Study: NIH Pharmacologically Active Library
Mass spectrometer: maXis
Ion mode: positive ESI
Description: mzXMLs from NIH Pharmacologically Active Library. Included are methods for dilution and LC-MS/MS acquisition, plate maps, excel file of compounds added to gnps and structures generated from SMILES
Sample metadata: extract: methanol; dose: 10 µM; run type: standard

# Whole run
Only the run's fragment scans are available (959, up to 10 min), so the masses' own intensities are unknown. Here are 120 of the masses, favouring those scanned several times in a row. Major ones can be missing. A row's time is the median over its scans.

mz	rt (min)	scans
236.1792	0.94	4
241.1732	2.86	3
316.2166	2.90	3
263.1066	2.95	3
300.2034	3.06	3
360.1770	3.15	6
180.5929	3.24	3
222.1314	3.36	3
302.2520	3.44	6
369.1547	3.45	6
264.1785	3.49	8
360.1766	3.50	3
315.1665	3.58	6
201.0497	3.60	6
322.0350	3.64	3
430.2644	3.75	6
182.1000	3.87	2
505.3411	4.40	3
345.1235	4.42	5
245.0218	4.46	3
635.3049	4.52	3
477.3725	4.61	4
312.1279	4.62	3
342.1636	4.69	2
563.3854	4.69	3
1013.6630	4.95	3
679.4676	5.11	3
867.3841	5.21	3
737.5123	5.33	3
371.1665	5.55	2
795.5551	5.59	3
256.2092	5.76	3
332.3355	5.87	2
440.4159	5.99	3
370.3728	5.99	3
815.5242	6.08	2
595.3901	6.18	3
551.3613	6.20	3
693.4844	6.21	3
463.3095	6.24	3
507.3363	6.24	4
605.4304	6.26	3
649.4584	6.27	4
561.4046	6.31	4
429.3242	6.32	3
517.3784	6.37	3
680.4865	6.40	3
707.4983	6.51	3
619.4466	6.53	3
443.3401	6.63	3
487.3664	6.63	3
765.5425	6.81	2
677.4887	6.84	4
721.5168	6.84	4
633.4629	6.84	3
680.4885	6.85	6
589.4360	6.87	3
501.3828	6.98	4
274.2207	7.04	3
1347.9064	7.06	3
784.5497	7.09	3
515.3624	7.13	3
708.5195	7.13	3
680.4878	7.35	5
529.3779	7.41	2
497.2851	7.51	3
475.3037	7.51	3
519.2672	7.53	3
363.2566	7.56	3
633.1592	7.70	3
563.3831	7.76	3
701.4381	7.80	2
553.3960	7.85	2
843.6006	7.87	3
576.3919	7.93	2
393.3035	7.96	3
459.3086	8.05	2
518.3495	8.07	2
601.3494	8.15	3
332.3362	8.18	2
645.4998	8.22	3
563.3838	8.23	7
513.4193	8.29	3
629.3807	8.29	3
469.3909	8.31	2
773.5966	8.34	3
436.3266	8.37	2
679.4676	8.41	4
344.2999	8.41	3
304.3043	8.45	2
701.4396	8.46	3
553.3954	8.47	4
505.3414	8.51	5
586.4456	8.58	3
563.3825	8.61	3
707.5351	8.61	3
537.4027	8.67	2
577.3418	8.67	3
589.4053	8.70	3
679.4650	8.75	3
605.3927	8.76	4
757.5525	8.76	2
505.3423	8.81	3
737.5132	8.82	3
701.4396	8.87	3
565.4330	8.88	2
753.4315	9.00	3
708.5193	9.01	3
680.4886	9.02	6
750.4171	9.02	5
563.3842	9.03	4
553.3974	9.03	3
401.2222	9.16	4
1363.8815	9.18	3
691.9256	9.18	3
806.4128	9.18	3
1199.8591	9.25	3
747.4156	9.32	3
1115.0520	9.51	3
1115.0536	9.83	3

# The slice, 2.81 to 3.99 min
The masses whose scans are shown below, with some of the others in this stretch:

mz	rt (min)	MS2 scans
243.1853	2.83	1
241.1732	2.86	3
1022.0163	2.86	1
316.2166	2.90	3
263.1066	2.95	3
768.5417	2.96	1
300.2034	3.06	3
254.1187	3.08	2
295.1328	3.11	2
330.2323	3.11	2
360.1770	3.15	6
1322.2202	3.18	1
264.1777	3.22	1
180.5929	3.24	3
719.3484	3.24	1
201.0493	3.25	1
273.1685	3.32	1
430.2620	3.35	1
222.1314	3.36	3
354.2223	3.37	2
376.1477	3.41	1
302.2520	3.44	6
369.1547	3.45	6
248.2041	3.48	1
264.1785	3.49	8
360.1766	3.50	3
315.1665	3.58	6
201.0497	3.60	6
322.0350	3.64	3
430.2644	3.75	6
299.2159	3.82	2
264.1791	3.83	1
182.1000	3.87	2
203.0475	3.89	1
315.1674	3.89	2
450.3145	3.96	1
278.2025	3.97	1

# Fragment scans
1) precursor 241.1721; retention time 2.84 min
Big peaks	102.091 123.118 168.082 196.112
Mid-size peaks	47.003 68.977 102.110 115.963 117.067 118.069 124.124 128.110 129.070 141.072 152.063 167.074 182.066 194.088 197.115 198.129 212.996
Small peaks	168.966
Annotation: [M+H]+ of C16H20N2; best candidate, uncertain: pheniramine, CN(C)CCC(c1ccccc1)c1ccccn1.

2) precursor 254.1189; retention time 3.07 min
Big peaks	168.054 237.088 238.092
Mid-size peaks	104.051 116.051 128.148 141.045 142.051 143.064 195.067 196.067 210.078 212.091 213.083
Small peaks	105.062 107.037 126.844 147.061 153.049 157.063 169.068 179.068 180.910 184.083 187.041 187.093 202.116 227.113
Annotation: Tentatively Proguanil, CC(C)NC(=N)NC(N)=Nc1ccc(Cl)cc1 or a related isomer (C11H16ClN5, [M+H]+). A better scan would help confirm this. Confidence 0.60.
Chance of each structure for C11H16ClN5 [M+H]+: Proguanil, CC(C)NC(=N)NC(N)=Nc1ccc(Cl)cc1 0.31 | other 0.69
Assigned peaks: m/z 104.051 C7H6N+ | m/z 107.037 C3H8ClN2+ | m/z 116.051 C8H6N+ | m/z 141.045 C8H10Cl+ | m/z 143.064 C8H12Cl+ | m/z 195.067 C10H12ClN2+ | m/z 210.078 C10H13ClN3+ | m/z 237.088 C11H14ClN4+

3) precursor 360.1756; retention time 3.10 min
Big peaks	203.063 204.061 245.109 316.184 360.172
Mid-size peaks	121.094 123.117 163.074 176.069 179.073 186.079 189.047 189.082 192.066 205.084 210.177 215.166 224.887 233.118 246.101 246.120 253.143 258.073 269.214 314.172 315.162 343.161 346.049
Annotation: [M+H]+ of C19H22FN3O3; best candidate, uncertain: Enrofloxacin, CCN1CCN(c2cc3c(cc2F)c(=O)c(C(=O)O)cn3C2CC2)CC1. Confidence 0.51. Likely class: Quinolines and derivatives. A better scan would help confirm this.
Chance of each structure for C19H22FN3O3 [M+H]+: Enrofloxacin, CCN1CCN(c2cc3c(cc2F)c(=O)c(C(=O)O)cn3C2CC2)CC1 0.51 | Grepafloxacin, Cc1c(F)c(N2CCNC(C)C2)cc2c1c(=O)c(C(=O)O)cn2C1CC1 0.18 | CCN1CCN(c2cc3c(c(C(=O)O)c2F)c(=O)ccn3C2CC2)CC1 0.03 | other 0.28
Assigned peaks: m/z 123.117 C9H15+ | m/z 176.069 C10H10NO2+ | m/z 189.047 C10H6FN2O+ | m/z 189.082 C11H10FN2+ | m/z 192.066 C10H10NO3+ | m/z 203.063 C11H8FN2O+ | m/z 205.084 C12H13O3+ | m/z 233.118 C14H17O3+ | m/z 316.184 C18H23FN3O+ | m/z 360.172 C19H23FN3O3+ precursor

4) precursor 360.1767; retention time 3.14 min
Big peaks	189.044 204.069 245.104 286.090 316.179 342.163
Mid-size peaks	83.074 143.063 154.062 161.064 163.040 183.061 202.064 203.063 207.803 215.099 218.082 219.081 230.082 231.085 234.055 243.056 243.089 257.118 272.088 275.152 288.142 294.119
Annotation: [M+H]+ of C19H22FN3O3; best candidate, uncertain: Enrofloxacin, CCN1CCN(c2cc3c(cc2F)c(=O)c(C(=O)O)cn3C2CC2)CC1. Confidence 0.58.
Assigned peaks: m/z 143.063 C6H8FN2O+ | m/z 183.061 C13H8F+ | m/z 203.063 C11H8FN2O+ | m/z 215.099 C13H12FN2+ | m/z 218.082 C12H12NO3+ | m/z 230.082 C13H12NO3+ | m/z 234.055 C12H9FNO3+ | m/z 243.056 C13H8FN2O2+ | m/z 243.089 C17H11N2+ | m/z 257.118 C16H17O3+ | m/z 288.142 C17H19FNO2+ | m/z 316.179 C18H23FN3O+ | m/z 342.163 C19H21FN3O2+

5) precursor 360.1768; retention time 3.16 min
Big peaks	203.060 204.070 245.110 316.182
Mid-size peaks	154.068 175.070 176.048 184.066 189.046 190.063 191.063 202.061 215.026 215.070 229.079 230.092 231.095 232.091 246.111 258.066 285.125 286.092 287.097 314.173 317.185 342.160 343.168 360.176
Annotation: [M+H]+ of C19H22FN3O3; best candidate, uncertain: Enrofloxacin, CCN1CCN(c2cc3c(cc2F)c(=O)c(C(=O)O)cn3C2CC2)CC1. Confidence 0.58.
Chance of each structure for C19H22FN3O3 [M+H]+: Enrofloxacin, CCN1CCN(c2cc3c(cc2F)c(=O)c(C(=O)O)cn3C2CC2)CC1 0.58 | Grepafloxacin, Cc1c(F)c(N2CCNC(C)C2)cc2c1c(=O)c(C(=O)O)cn2C1CC1 0.10 | other 0.32
Assigned peaks: m/z 191.063 C10H8FN2O+ | m/z 203.060 C11H8FN2O+ | m/z 215.070 C13H11O3+ | m/z 229.079 C13H10FN2O+ | m/z 245.110 C14H14FN2O+ | m/z 258.066 C13H9FN3O2+ | m/z 316.182 C18H23FN3O+ | m/z 342.160 C19H21FN3O2+

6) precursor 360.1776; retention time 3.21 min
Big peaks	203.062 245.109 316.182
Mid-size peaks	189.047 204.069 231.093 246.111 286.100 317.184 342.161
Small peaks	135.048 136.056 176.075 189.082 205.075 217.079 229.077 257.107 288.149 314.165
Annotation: [M+H]+ of C19H22FN3O3; best candidate, uncertain: Enrofloxacin, CCN1CCN(c2cc3c(cc2F)c(=O)c(C(=O)O)cn3C2CC2)CC1. Confidence 0.58. Likely class: Quinolines and derivatives.
Chance of each structure for C19H22FN3O3 [M+H]+: Enrofloxacin, CCN1CCN(c2cc3c(cc2F)c(=O)c(C(=O)O)cn3C2CC2)CC1 0.58 | Grepafloxacin, Cc1c(F)c(N2CCNC(C)C2)cc2c1c(=O)c(C(=O)O)cn2C1CC1 0.22 | CCN1CCN(c2cc3c(c(C(=O)O)c2F)c(=O)ccn3C2CC2)CC1 0.04 | other 0.16
Assigned peaks: m/z 136.056 C8H7FN+ | m/z 189.047 C10H6FN2O+ | m/z 189.082 C11H10FN2+ | m/z 203.062 C11H8FN2O+ | m/z 286.100 C15H13FN3O2+ | m/z 314.165 C18H21FN3O+ | m/z 316.182 C18H23FN3O+ | m/z 342.161 C19H21FN3O2+

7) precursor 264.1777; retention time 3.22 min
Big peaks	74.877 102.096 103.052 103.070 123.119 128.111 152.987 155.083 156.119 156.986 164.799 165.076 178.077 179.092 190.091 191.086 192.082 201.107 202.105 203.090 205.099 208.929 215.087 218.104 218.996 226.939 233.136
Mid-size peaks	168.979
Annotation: Best ion formula, uncertain: C19H22N+. Another ion of the same compound would help confirm this. Much of the strong signal is not assigned to this ion.

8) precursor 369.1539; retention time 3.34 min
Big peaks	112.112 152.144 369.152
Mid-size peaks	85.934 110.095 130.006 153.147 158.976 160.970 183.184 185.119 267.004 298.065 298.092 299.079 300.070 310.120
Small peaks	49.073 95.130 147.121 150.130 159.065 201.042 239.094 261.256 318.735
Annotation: [M+H]+ of C19H26Cl2N2O; best candidate, uncertain: CN(C(=O)Cc1ccc(Cl)c(Cl)c1)C1CCCCC1N1CCCC1. Confidence 0.58.
Chance of each structure for C19H26Cl2N2O [M+H]+: CN(C(=O)Cc1ccc(Cl)c(Cl)c1)C1CCCCC1N1CCCC1 0.58 | other 0.42
Assigned peaks: m/z 110.095 C7H12N+ | m/z 112.112 C7H14N+ | m/z 130.006 C5H5ClNO+ | m/z 152.144 C10H18N+ | m/z 158.976 C7H5Cl2+ | m/z 183.184 C11H23N2+ | m/z 369.152 C19H27Cl2N2O+ precursor

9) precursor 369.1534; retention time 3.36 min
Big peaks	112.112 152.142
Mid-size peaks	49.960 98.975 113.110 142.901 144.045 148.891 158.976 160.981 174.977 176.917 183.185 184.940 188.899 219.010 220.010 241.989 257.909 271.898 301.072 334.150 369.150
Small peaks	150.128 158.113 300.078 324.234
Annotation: [M+H]+ of C19H26Cl2N2O; best candidate, uncertain: CN(C(=O)Cc1ccc(Cl)c(Cl)c1)C1CCCCC1N1CCCC1. Confidence 0.58.
Chance of each structure for C19H26Cl2N2O [M+H]+: CN(C(=O)Cc1ccc(Cl)c(Cl)c1)C1CCCCC1N1CCCC1 0.58 | other 0.42
Assigned peaks: m/z 112.112 C7H14N+ | m/z 144.045 C9H6NO+ | m/z 150.128 C10H16N+ | m/z 152.142 C10H18N+ | m/z 158.976 C7H5Cl2+ | m/z 183.185 C11H23N2+ | m/z 219.010 C8H9Cl2N2O+ | m/z 369.150 C19H27Cl2N2O+ precursor

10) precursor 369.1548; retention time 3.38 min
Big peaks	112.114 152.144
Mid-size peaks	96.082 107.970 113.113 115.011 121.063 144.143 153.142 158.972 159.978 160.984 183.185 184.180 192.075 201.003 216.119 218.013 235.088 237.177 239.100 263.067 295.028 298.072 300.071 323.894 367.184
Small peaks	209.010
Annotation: Best ion formula, uncertain: C19H27Cl2N2O+. Much of the strong signal is not assigned to this ion.

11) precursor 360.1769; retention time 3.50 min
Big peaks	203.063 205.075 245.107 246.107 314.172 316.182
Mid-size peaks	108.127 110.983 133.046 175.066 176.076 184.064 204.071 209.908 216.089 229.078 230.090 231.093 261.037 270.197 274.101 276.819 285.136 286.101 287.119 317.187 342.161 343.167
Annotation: [M+H]+ of C19H22FN3O3; best candidate, uncertain: Enrofloxacin, CCN1CCN(c2cc3c(cc2F)c(=O)c(C(=O)O)cn3C2CC2)CC1. Confidence 0.58.
Chance of each structure for C19H22FN3O3 [M+H]+: Enrofloxacin, CCN1CCN(c2cc3c(cc2F)c(=O)c(C(=O)O)cn3C2CC2)CC1 0.58 | other 0.42
Assigned peaks: m/z 133.046 C9H6F+ | m/z 175.066 C10H8FN2+ | m/z 203.063 C11H8FN2O+ | m/z 205.075 C11H10FN2O+ | m/z 285.136 C17H18FN2O+ | m/z 286.101 C15H13FN3O2+ | m/z 287.119 C16H16FN2O2+ | m/z 316.182 C18H23FN3O+ | m/z 342.161 C19H21FN3O2+

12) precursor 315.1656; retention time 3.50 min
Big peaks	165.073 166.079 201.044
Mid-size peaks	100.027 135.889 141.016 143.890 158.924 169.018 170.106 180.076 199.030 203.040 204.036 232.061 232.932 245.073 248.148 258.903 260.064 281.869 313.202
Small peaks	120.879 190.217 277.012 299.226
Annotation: Tentatively Homochlorcyclizine, CN1CCCN(C(c2ccccc2)c2ccc(Cl)cc2)CC1 or a related isomer (C19H23ClN2, [M+H]+). Much of the strong signal is not assigned to this ion.

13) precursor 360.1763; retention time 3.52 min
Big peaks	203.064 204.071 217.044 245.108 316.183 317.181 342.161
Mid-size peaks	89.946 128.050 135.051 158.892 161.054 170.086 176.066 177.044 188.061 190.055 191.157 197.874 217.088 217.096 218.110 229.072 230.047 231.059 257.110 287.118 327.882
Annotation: [M+H]+ of C19H22FN3O3; best candidate, uncertain: Enrofloxacin, CCN1CCN(c2cc3c(cc2F)c(=O)c(C(=O)O)cn3C2CC2)CC1. Confidence 0.58.
Chance of each structure for C19H22FN3O3 [M+H]+: Enrofloxacin, CCN1CCN(c2cc3c(cc2F)c(=O)c(C(=O)O)cn3C2CC2)CC1 0.58 | Grepafloxacin, Cc1c(F)c(N2CCNC(C)C2)cc2c1c(=O)c(C(=O)O)cn2C1CC1 0.05 | other 0.37
Assigned peaks: m/z 188.061 C10H7FN3+ | m/z 231.059 C17H8F+ | m/z 257.110 C15H14FN2O+ | m/z 287.118 C16H16FN2O2+ | m/z 316.183 C18H23FN3O+ | m/z 342.161 C19H21FN3O2+

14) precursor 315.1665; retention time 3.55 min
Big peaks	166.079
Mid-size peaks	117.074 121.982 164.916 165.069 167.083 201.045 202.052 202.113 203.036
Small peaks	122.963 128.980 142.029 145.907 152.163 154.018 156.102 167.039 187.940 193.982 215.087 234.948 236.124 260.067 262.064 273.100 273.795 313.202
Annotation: Tentatively Homochlorcyclizine, CN1CCCN(C(c2ccccc2)c2ccc(Cl)cc2)CC1 or a related isomer (C19H23ClN2, [M+H]+). Confidence 0.59.
Chance of each structure for C19H23ClN2 [M+H]+: Homochlorcyclizine, CN1CCCN(C(c2ccccc2)c2ccc(Cl)cc2)CC1 0.38 | other 0.62
Assigned peaks: m/z 165.069 C13H9+ | m/z 201.045 C13H10Cl+ | m/z 203.036 C11H8ClN2+

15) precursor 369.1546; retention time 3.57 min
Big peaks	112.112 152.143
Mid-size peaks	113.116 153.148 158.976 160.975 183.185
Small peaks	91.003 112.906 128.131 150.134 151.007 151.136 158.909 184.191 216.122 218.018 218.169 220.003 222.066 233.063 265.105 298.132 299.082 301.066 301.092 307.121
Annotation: [M+H]+ of C19H26Cl2N2O; best candidate, uncertain: CN(C(=O)Cc1ccc(Cl)c(Cl)c1)C1CCCCC1N1CCCC1. Confidence 0.58.
Chance of each structure for C19H26Cl2N2O [M+H]+: CN(C(=O)Cc1ccc(Cl)c(Cl)c1)C1CCCCC1N1CCCC1 0.58 | other 0.42
Assigned peaks: m/z 112.112 C7H14N+ | m/z 152.143 C10H18N+ | m/z 158.976 C7H5Cl2+ | m/z 183.185 C11H23N2+ | m/z 222.066 C12H13ClNO+

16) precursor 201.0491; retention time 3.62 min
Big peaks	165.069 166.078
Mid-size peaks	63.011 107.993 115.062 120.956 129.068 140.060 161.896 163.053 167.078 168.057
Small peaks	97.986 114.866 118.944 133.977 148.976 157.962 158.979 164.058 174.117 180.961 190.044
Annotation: The ion is C13H10Cl+. A better scan would help confirm this. Confidence 0.95.
Chance of each structure for C13H11ClO [M+H-H2O]+: 4-Chlorobenzhydrol, OC(c1ccccc1)c1ccc(Cl)cc1 0.33 | (2-chlorophenyl)(phenyl)methanol, OC(c1ccccc1)c1ccccc1Cl 0.18 | other 0.49
Assigned peaks: m/z 129.068 C10H9+ | m/z 165.069 C13H9+

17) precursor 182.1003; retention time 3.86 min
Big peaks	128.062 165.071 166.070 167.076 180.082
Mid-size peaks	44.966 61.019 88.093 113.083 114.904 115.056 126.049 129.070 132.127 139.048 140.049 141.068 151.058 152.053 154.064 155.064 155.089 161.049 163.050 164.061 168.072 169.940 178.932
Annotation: Best ion formula, uncertain: C10H16NS+. Much of the strong signal is not assigned to this ion.

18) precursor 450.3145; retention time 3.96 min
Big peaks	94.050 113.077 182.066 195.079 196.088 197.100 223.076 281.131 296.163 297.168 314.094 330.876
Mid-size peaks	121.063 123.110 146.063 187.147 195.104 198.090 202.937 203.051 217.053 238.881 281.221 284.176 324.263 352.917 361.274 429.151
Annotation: [M+H]+ of C28H39N3O2; best candidate, uncertain: Snc 80, C=CCN1CC(C)N(C(c2ccc(C(=O)N(CC)CC)cc2)c2cccc(OC)c2)CC1C. Confidence 0.58.
Chance of each structure for C28H39N3O2 [M+H]+: Snc 80, C=CCN1CC(C)N(C(c2ccc(C(=O)N(CC)CC)cc2)c2cccc(OC)c2)CC1C 0.58 | other 0.42
Assigned peaks: m/z 187.147 C14H19+ | m/z 195.079 C14H11O+ | m/z 198.090 C13H12NO+ | m/z 223.076 C15H11O2+ | m/z 281.221 C16H29N2O2+ | m/z 284.176 C17H22N3O+ | m/z 296.163 C19H22NO2+ | m/z 324.263 C18H34N3O2+

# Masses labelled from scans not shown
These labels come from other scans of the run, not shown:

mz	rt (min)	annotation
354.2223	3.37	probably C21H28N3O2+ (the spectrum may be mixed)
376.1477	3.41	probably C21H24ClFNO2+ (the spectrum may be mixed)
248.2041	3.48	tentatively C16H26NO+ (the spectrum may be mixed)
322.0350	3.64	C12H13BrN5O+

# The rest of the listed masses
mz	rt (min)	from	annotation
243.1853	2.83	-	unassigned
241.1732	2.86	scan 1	tentatively pheniramine, C16H20N2 [M+H]+
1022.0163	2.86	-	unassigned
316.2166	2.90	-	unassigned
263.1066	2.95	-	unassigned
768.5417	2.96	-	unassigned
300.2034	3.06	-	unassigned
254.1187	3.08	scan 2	tentatively Proguanil or an isomer, C11H16ClN5 [M+H]+
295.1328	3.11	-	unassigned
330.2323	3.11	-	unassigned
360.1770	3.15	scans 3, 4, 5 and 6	tentatively Enrofloxacin, C19H22FN3O3 [M+H]+
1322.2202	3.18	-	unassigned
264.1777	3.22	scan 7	tentatively C19H22N+ (the spectrum may be mixed)
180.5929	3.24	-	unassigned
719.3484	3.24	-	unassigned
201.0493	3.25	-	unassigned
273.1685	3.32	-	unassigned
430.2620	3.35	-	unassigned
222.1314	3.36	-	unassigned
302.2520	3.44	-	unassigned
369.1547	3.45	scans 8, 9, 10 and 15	tentatively CN(C(=O)Cc1ccc(Cl)c(Cl)c1)C1CCCCC1N1CCCC1, C19H26Cl2N2O [M+H]+
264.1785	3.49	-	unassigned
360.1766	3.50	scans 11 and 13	tentatively Enrofloxacin, C19H22FN3O3 [M+H]+
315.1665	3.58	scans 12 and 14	tentatively Homochlorcyclizine or an isomer, C19H23ClN2 [M+H]+ (the spectrum may be mixed)
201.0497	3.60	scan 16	probably C13H10Cl+
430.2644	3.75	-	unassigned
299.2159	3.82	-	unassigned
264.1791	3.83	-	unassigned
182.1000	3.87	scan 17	tentatively C10H16NS+ (the spectrum may be mixed)
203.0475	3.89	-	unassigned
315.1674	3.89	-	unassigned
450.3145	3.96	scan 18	tentatively Snc 80, C28H39N3O2 [M+H]+
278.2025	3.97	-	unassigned